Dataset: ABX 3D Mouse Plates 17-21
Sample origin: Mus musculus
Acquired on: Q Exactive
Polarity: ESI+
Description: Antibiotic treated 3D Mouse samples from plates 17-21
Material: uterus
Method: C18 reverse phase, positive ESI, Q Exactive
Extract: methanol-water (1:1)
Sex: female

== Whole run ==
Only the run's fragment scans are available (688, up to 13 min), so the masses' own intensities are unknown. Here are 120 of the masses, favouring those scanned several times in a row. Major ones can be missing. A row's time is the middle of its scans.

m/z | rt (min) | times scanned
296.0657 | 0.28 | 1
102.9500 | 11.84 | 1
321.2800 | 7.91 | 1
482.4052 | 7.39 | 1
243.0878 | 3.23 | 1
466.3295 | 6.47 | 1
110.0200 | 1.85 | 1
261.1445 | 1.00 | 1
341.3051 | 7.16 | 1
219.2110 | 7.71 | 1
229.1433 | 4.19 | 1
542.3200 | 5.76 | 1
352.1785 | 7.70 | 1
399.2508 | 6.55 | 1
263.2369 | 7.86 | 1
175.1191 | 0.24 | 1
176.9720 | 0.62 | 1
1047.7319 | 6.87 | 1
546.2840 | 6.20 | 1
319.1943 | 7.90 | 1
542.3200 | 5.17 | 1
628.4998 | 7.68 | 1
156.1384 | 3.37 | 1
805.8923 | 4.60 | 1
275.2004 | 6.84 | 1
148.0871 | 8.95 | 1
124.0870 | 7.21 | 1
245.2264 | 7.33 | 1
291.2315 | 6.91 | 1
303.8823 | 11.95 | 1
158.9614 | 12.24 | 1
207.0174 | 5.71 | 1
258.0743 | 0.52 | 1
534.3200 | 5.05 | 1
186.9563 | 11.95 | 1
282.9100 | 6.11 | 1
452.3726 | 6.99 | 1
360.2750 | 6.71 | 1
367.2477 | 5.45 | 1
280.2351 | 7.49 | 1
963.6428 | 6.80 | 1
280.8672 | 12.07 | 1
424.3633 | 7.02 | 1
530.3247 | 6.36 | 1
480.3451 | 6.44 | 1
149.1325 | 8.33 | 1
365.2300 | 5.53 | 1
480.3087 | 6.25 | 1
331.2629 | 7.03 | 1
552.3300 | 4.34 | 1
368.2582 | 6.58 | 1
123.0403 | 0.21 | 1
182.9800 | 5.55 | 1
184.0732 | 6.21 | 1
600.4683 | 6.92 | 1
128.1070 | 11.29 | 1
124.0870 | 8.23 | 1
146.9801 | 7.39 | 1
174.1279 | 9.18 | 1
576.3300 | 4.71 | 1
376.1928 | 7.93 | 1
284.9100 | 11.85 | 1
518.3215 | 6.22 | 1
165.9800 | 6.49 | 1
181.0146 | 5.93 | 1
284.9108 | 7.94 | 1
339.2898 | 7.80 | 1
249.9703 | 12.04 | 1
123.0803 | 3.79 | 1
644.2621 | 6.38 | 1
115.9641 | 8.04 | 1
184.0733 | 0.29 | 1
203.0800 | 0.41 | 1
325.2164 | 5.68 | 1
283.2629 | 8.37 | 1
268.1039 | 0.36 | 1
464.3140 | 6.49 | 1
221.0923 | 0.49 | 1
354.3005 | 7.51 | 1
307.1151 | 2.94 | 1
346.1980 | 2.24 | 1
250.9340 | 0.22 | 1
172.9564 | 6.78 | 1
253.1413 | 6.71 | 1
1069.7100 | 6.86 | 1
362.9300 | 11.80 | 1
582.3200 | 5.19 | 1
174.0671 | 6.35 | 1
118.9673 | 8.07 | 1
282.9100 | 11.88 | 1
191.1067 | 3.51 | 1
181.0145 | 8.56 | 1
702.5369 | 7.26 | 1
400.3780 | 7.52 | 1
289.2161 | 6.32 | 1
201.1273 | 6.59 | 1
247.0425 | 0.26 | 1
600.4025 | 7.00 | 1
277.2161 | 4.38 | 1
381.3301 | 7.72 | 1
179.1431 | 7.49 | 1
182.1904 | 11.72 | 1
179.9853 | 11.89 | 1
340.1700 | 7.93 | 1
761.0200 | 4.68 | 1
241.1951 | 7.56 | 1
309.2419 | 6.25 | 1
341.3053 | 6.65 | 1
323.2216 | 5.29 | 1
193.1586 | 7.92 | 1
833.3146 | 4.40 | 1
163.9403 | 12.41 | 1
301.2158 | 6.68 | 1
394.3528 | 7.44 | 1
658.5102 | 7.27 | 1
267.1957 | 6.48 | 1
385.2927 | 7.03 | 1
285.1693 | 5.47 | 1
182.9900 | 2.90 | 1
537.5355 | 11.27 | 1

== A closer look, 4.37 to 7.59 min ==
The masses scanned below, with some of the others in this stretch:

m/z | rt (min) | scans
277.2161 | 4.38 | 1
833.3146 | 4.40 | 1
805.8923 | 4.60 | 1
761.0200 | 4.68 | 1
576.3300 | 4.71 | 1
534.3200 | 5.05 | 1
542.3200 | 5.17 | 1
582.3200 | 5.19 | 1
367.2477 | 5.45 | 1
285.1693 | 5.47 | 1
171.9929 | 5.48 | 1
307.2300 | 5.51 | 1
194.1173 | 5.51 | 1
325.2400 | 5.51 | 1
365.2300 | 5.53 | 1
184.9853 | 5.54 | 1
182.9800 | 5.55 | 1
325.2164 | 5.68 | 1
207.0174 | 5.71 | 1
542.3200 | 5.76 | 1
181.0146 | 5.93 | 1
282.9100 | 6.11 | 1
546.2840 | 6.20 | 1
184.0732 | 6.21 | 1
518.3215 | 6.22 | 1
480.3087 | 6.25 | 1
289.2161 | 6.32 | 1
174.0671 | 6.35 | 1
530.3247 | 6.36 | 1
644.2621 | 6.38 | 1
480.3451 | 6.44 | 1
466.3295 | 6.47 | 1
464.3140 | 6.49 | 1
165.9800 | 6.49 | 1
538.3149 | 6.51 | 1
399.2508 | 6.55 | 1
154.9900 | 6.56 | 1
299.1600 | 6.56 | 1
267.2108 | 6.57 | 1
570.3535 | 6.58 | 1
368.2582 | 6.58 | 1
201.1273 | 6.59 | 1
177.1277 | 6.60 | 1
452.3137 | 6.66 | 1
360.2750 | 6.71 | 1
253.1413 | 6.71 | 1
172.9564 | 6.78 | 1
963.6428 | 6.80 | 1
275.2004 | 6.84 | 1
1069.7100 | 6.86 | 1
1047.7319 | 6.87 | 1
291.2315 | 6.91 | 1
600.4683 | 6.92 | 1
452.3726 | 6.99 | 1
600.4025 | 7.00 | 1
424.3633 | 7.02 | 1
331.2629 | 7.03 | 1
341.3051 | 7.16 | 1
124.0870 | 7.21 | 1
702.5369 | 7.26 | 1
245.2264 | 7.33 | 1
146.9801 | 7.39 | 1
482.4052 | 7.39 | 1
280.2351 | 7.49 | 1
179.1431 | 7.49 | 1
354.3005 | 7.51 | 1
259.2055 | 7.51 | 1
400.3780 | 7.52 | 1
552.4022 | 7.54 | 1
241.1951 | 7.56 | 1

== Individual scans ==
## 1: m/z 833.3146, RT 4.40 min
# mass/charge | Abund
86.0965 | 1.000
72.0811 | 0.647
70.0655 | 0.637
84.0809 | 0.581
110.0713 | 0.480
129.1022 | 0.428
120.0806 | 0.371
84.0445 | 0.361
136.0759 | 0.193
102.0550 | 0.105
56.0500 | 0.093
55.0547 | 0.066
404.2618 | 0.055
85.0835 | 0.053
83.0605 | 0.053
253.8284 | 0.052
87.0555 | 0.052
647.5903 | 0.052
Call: Small ions: 136.0759 C8H10NO+, 129.1022 C6H13N2O+, 120.0806 C8H10N+, 110.0713 C5H8N3+, 102.0550 C4H8NO2+, 87.0555 C3H7N2O+, 86.0965 C5H12N+, 84.0809 C5H10N+, 84.0445 C4H6NO+, 83.0605 C4H7N2+, 72.0811 C4H10N+, 70.0655 C4H8N+, 56.0500 C3H6N+, 55.0547 C4H7+. Often a marker: 136.0759 (tyrosine immonium), 120.0806 (phenylalanine immonium), 110.0713 (histidine immonium); isomers are possible.

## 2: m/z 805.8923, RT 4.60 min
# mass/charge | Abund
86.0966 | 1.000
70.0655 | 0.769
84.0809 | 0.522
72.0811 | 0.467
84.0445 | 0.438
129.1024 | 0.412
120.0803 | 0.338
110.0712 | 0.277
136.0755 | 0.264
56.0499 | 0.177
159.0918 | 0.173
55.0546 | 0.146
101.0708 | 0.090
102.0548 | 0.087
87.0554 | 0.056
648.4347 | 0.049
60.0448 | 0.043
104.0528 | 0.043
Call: Small ions: 159.0918 C10H11N2+, 136.0755 C8H10NO+, 129.1024 C6H13N2O+, 120.0803 C8H10N+, 110.0712 C5H8N3+, 102.0548 C4H8NO2+, 101.0708 C4H9N2O+, 87.0554 C3H7N2O+, 86.0966 C5H12N+, 84.0809 C5H10N+, 84.0445 C4H6NO+, 72.0811 C4H10N+, 70.0655 C4H8N+, 56.0499 C3H6N+, 55.0546 C4H7+. Often a marker: 159.0918 (tryptophan immonium), 136.0755 (tyrosine immonium), 120.0803 (phenylalanine immonium); isomers are possible.

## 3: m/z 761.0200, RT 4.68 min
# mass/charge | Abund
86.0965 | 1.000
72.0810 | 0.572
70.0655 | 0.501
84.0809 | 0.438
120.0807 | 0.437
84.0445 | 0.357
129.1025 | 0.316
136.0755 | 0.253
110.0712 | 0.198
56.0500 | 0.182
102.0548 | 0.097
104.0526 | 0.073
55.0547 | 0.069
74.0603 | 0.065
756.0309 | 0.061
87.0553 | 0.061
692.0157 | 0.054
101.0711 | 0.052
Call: Small ions: 136.0755 C8H10NO+, 129.1025 C6H13N2O+, 120.0807 C8H10N+, 110.0712 C5H8N3+, 102.0548 C4H8NO2+, 101.0711 C4H9N2O+, 87.0553 C3H7N2O+, 86.0965 C5H12N+, 84.0809 C5H10N+, 84.0445 C4H6NO+, 74.0603 C3H8NO+, 72.0810 C4H10N+, 70.0655 C4H8N+, 56.0500 C3H6N+, 55.0547 C4H7+. Often a marker: 136.0755 (tyrosine immonium), 120.0807 (phenylalanine immonium), 110.0712 (histidine immonium); isomers are possible.

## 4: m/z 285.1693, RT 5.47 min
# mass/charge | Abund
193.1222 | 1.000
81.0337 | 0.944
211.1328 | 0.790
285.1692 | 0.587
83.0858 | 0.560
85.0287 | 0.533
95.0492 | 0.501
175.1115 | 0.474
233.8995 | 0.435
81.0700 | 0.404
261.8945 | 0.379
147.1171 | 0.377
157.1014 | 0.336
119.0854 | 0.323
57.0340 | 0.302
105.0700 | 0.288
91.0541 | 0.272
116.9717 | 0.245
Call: C15H25O5+; most likely C15H24O5 as [M+H]+. No structure assigned.
Peak assignments: 285.1692 = C15H25O5+ (precursor); 211.1328 = C12H19O3+; 193.1222 = C12H17O2+; 175.1115 = C12H15O+; 157.1014 = C12H13+; 147.1171 = C11H15+; 119.0854 = C9H11+; 105.0700 = C8H9+; 95.0492 = C6H7O+; 91.0541 = C7H7+; 85.0287 = C4H5O2+; 83.0858 = C6H11+; 81.0700 = C6H9+; 81.0337 = C5H5O+; 57.0340 = C3H5O+
Structure candidates for C15H24O5 [M+H]+, most likely first: O=C(CCCCCCCc1ccco1)OCC(O)CO (in silico) (0.11); CCC=CCC1C(=O)CCC1CC(=O)OCC(O)CO (0.10); something else (0.79)

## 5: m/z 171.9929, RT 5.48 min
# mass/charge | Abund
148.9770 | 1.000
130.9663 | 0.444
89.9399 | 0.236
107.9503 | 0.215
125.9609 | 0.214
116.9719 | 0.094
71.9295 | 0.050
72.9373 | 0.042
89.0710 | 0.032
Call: Reads as inorganic or metal-containing ion.

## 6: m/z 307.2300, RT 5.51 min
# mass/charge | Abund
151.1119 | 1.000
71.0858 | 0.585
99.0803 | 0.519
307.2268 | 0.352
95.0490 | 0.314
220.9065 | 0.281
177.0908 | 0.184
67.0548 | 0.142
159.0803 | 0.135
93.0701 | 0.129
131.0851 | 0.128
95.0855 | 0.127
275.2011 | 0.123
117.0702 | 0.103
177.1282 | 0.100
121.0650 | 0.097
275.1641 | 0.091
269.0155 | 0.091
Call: Ranked ion formulas (unconfirmed): C16H35O3S+, score 0.58. If right, neutral C16H34O3S, [M+H]+. Under C16H35O3S+: fragment formulas: 151.1119 C10H15O+, 99.0803 C6H11O+, 95.0855 C7H11+, 95.0490 C6H7O+, 93.0701 C7H9+, 71.0858 C5H11+, 67.0548 C5H7+.

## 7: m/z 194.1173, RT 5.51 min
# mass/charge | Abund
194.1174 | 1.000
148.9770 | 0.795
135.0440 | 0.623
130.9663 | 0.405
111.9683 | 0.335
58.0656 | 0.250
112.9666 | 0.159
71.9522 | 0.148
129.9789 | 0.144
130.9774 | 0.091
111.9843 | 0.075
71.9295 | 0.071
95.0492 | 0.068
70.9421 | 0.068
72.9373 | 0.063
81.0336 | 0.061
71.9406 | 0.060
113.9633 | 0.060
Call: Composition C11H16NO2+; not identified further. Some main peaks are unassigned, so the spectrum may be mixed.

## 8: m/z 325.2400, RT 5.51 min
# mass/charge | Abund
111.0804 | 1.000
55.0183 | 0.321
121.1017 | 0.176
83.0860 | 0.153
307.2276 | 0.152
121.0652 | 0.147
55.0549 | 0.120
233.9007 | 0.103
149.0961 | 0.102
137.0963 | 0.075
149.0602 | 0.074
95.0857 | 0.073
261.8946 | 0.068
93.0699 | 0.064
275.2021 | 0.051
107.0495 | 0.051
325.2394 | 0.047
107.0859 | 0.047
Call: Ion formula probably C19H33O4+.
Peak assignments: 325.2394 = C19H33O4+ (precursor); 307.2276 = C19H31O3+; 149.0961 = C10H13O+; 149.0602 = C9H9O2+; 137.0963 = C9H13O+; 121.1017 = C9H13+; 121.0652 = C8H9O+; 111.0804 = C7H11O+; 107.0859 = C8H11+; 107.0495 = C7H7O+; 95.0857 = C7H11+; 93.0699 = C7H9+; 83.0860 = C6H11+; 55.0549 = C4H7+; 55.0183 = C3H3O+

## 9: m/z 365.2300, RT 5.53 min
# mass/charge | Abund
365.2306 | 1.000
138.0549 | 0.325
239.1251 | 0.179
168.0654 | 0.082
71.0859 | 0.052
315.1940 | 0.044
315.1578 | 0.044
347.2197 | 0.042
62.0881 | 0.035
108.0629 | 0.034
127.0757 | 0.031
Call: Ion formula probably C19H34NaO5+. This ion alone may not settle the call.

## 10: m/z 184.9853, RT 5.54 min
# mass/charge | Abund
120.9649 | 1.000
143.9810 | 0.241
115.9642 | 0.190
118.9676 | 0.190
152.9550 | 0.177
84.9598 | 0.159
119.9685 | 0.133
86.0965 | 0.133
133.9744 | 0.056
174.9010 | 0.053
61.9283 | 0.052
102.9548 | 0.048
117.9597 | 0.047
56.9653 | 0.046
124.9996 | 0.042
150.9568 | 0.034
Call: Reads as inorganic or metal-containing ion.

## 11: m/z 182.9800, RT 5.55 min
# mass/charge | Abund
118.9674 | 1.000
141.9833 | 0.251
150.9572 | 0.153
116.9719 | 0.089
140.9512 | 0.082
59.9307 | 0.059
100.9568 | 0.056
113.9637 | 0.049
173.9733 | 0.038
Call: Reads as inorganic or metal-containing ion.

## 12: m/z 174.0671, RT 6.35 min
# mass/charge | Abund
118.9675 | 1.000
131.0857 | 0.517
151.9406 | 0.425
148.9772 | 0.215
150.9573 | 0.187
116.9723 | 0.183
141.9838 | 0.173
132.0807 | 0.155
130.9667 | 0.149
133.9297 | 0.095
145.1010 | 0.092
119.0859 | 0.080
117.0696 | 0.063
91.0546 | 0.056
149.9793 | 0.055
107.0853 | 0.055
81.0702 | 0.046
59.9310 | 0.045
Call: Small ions: 119.0859 C9H11+, 117.0696 C9H9+, 107.0853 C8H11+, 91.0546 C7H7+.

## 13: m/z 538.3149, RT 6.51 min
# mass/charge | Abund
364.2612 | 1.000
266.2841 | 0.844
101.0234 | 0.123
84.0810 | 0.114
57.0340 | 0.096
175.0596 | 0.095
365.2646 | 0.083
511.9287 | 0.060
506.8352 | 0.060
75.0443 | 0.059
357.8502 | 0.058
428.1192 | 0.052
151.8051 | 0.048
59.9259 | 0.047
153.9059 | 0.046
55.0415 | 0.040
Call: A weak lead: PE O-20:2;O2, C25H48NO9P, [M+H]+.
Peak assignments: 364.2612 = C18H39NO4P+; 266.2841 = C18H36N+; 175.0596 = C7H11O5+; 101.0234 = C4H5O3+; 84.0810 = C5H10N+; 75.0443 = C3H7O2+; 57.0340 = C3H5O+

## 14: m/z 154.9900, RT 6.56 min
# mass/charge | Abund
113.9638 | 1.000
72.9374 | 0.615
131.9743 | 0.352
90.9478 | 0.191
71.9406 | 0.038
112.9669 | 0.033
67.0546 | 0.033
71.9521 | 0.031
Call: Reads as inorganic or metal-containing ion.

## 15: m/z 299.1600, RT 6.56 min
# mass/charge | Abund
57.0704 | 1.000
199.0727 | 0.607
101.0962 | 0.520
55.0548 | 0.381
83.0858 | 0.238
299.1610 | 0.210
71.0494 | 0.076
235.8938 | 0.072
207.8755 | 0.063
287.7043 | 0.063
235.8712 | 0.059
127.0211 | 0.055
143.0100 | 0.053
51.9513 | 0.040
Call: Ion formula probably C14H23N2O5+. The call may need more than this one scan.
Peak assignments: 299.1610 = C14H23N2O5+ (precursor); 101.0962 = C6H13O+; 83.0858 = C6H11+; 71.0494 = C4H7O+; 57.0704 = C4H9+; 55.0548 = C4H7+

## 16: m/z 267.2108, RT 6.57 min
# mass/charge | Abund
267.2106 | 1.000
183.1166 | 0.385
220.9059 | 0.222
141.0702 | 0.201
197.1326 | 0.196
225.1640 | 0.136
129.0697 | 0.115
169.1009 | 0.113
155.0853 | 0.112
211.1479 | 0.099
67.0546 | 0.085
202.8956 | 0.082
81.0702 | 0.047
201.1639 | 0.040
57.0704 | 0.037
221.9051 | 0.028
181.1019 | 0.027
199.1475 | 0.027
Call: Ion formula probably C20H27+.
Peak assignments: 267.2106 = C20H27+ (precursor); 225.1640 = C17H21+; 211.1479 = C16H19+; 201.1639 = C15H21+; 199.1475 = C15H19+; 197.1326 = C15H17+; 183.1166 = C14H15+; 181.1019 = C14H13+; 169.1009 = C13H13+; 155.0853 = C12H11+; 141.0702 = C11H9+; 129.0697 = C10H9+; 81.0702 = C6H9+; 67.0546 = C5H7+; 57.0704 = C4H9+

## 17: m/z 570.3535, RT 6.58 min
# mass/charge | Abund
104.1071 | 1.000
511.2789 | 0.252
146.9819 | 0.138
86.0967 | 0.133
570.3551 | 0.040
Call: A weak lead: LPC 20:2, C28H54NO7P, [M+Na]+.
Peak assignments: 570.3551 = C28H54NNaO7P+ (precursor); 511.2789 = C25H45NaO7P+; 146.9819 = C2H5NaO4P+; 104.1071 = C5H14NO+; 86.0967 = C5H12N+

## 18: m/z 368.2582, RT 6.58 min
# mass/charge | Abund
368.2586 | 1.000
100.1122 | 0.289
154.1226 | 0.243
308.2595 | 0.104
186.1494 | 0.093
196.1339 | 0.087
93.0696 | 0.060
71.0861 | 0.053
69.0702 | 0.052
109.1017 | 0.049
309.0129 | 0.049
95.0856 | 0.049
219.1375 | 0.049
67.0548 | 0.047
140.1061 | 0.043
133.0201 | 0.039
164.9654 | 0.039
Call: Ion formula probably C24H34NO2+. This scan alone may not settle the call.
Peak assignments: 368.2586 = C24H34NO2+ (precursor); 219.1375 = C14H19O2+; 196.1339 = C11H18NO2+; 186.1494 = C10H20NO2+; 154.1226 = C9H16NO+; 140.1061 = C8H14NO+; 109.1017 = C8H13+; 100.1122 = C6H14N+; 95.0856 = C7H11+; 93.0696 = C7H9+; 71.0861 = C5H11+; 69.0702 = C5H9+; 67.0548 = C5H7+

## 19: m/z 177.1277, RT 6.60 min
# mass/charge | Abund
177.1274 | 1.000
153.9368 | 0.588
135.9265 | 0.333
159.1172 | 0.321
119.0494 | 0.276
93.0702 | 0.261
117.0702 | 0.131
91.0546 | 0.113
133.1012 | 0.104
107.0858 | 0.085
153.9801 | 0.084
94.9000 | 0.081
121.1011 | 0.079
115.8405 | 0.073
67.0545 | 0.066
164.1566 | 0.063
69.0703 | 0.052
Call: Composition C12H17O+; not identified further.
Peak assignments: 177.1274 = C12H17O+ (precursor); 159.1172 = C12H15+; 133.1012 = C10H13+; 121.1011 = C9H13+; 119.0494 = C8H7O+; 117.0702 = C9H9+; 107.0858 = C8H11+; 93.0702 = C7H9+; 91.0546 = C7H7+; 69.0703 = C5H9+; 67.0545 = C5H7+

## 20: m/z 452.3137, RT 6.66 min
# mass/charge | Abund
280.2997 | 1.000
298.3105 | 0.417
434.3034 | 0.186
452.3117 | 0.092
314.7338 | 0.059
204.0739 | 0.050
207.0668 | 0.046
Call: A weak lead: LPE O-17:1, C22H46NO6P, [M+H]+.
Peak assignments: 452.3117 = C22H47NO6P+ (precursor); 434.3034 = C22H45NO5P+; 298.3105 = C19H40NO+; 280.2997 = C19H38N+

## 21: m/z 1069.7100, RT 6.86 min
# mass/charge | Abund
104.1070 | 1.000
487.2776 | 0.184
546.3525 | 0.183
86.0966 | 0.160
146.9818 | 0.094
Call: Small ions: 104.1070 C5H14NO+, 86.0966 C5H12N+. Often a marker: 104.1070 (choline), 86.0966 (leucine or isoleucine immonium); isomers are possible.

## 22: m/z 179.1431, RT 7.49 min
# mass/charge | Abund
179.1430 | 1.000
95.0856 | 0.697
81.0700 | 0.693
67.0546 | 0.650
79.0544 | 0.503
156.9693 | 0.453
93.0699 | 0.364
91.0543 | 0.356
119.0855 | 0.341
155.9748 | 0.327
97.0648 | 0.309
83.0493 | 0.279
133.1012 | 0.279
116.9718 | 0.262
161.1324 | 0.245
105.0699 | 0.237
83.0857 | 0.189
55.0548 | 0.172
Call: Composition C12H19O+; not identified further.
Peak assignments: 179.1430 = C12H19O+ (precursor); 161.1324 = C12H17+; 133.1012 = C10H13+; 119.0855 = C9H11+; 105.0699 = C8H9+; 97.0648 = C6H9O+; 95.0856 = C7H11+; 93.0699 = C7H9+; 91.0543 = C7H7+; 83.0857 = C6H11+; 83.0493 = C5H7O+; 81.0700 = C6H9+; 79.0544 = C6H7+; 67.0546 = C5H7+; 55.0548 = C4H7+

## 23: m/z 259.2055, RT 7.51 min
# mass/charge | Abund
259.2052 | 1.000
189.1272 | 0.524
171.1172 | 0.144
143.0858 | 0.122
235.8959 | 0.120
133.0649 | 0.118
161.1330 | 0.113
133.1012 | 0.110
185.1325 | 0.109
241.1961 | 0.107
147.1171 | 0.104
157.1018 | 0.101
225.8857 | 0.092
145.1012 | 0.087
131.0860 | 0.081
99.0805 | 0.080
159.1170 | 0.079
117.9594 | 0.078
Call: Composition C18H27O+; not identified further.
Peak assignments: 259.2052 = C18H27O+ (precursor); 241.1961 = C18H25+; 189.1272 = C13H17O+; 185.1325 = C14H17+; 171.1172 = C13H15+; 161.1330 = C12H17+; 159.1170 = C12H15+; 157.1018 = C12H13+; 147.1171 = C11H15+; 145.1012 = C11H13+; 143.0858 = C11H11+; 133.1012 = C10H13+; 133.0649 = C9H9O+; 131.0860 = C10H11+; 99.0805 = C6H11O+

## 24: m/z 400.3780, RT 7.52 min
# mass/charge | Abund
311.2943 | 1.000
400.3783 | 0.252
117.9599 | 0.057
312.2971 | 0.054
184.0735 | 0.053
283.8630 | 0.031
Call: Composition C24H50NO3+; not identified further.
Peak assignments: 400.3783 = C24H50NO3+ (precursor); 311.2943 = C20H39O2+
Structure candidates for C24H50NO3 [M]+, most likely first: 2-hydroxyethyl-dimethyl-(2-octadecanoyloxyethyl)azanium, CCCCCCCCCCCCCCCCCC(=O)OCC[N+](C)(C)CCO (0.40); something else (0.60)

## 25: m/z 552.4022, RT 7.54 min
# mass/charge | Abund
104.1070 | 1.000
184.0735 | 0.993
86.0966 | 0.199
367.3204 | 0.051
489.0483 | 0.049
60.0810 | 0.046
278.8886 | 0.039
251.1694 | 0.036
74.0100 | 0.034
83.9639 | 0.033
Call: Lipid: LPC 20:0 (C28H58NO7P, [M+H]+). The spectrum gives chain length, not branching or attachment site.
Peak assignments: 367.3204 = C23H43O3+; 184.0735 = C5H15NO4P+; 104.1070 = C5H14NO+; 86.0966 = C5H12N+; 60.0810 = C3H10N+

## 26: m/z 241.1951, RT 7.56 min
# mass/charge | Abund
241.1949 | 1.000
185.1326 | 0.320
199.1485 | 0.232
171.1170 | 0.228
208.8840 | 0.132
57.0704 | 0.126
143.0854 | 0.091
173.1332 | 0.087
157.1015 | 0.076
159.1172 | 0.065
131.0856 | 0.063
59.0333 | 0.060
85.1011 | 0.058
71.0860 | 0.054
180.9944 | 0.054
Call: Composition C18H25+; not identified further.
Peak assignments: 241.1949 = C18H25+ (precursor); 199.1485 = C15H19+; 185.1326 = C14H17+; 173.1332 = C13H17+; 171.1170 = C13H15+; 159.1172 = C12H15+; 157.1015 = C12H13+; 143.0854 = C11H11+; 131.0856 = C10H11+; 85.1011 = C6H13+; 71.0860 = C5H11+; 57.0704 = C4H9+

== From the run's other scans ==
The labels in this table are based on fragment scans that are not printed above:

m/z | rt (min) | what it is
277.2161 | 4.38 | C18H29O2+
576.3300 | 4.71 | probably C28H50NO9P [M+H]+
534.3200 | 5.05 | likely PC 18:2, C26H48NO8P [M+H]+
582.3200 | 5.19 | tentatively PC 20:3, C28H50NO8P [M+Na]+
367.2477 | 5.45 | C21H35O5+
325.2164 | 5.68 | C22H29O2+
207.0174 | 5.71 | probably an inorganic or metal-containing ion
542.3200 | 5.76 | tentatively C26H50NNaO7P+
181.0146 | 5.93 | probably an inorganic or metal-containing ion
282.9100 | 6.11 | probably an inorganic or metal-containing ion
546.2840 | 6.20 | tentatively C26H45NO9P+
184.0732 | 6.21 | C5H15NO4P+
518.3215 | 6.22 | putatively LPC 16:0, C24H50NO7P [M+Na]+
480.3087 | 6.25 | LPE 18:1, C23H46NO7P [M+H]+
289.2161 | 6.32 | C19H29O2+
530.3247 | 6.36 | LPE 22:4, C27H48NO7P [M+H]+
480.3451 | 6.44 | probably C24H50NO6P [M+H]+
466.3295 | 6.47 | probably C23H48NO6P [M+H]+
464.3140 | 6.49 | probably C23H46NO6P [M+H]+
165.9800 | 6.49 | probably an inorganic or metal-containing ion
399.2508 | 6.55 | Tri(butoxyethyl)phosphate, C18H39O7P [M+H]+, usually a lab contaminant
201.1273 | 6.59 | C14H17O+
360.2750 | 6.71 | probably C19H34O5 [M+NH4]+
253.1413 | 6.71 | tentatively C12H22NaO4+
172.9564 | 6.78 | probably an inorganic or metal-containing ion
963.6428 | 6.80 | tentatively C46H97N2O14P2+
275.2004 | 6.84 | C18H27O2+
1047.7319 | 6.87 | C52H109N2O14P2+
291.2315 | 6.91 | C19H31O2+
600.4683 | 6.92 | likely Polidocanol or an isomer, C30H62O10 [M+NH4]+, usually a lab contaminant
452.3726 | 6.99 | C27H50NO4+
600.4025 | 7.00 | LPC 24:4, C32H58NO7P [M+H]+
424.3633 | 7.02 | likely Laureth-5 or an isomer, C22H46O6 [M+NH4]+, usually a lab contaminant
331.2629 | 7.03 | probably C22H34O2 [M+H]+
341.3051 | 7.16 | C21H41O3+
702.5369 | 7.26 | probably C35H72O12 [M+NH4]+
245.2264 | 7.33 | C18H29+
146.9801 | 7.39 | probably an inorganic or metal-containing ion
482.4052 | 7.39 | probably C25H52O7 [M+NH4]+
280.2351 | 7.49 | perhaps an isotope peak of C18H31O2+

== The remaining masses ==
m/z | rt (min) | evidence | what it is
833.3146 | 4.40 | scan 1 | no label
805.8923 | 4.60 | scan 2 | no label
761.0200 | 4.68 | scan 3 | no label
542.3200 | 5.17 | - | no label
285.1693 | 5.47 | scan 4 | probably C15H24O5 [M+H]+
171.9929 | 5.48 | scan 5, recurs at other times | probably an inorganic or metal-containing ion (perhaps background, or a peak's tail)
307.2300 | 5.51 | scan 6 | no label
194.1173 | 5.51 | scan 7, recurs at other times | probably C11H16NO2+ (the spectrum may be mixed) (perhaps background, or a peak's tail)
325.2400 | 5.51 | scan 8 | tentatively C19H33O4+
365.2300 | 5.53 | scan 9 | tentatively C19H34NaO5+
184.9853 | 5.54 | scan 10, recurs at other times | probably an inorganic or metal-containing ion (perhaps background, or a peak's tail)
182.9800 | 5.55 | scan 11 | probably an inorganic or metal-containing ion
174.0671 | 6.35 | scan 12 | no label
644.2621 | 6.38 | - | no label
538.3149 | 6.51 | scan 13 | tentatively PE O-20:2;O2, C25H48NO9P [M+H]+
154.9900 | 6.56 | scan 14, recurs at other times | probably an inorganic or metal-containing ion (perhaps background, or a peak's tail)
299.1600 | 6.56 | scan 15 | tentatively C14H23N2O5+
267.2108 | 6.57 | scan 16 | tentatively C20H27+
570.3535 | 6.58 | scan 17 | tentatively LPC 20:2, C28H54NO7P [M+Na]+
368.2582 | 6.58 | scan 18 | tentatively C24H34NO2+
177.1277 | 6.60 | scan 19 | C12H17O+
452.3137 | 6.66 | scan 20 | tentatively LPE O-17:1, C22H46NO6P [M+H]+
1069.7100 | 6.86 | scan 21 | no label
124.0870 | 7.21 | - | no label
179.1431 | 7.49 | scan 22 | C12H19O+
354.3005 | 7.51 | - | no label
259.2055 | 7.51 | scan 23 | C18H27O+
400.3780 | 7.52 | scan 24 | C24H50NO3+
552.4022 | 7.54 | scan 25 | LPC 20:0, C28H58NO7P [M+H]+
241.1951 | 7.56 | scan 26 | C18H25+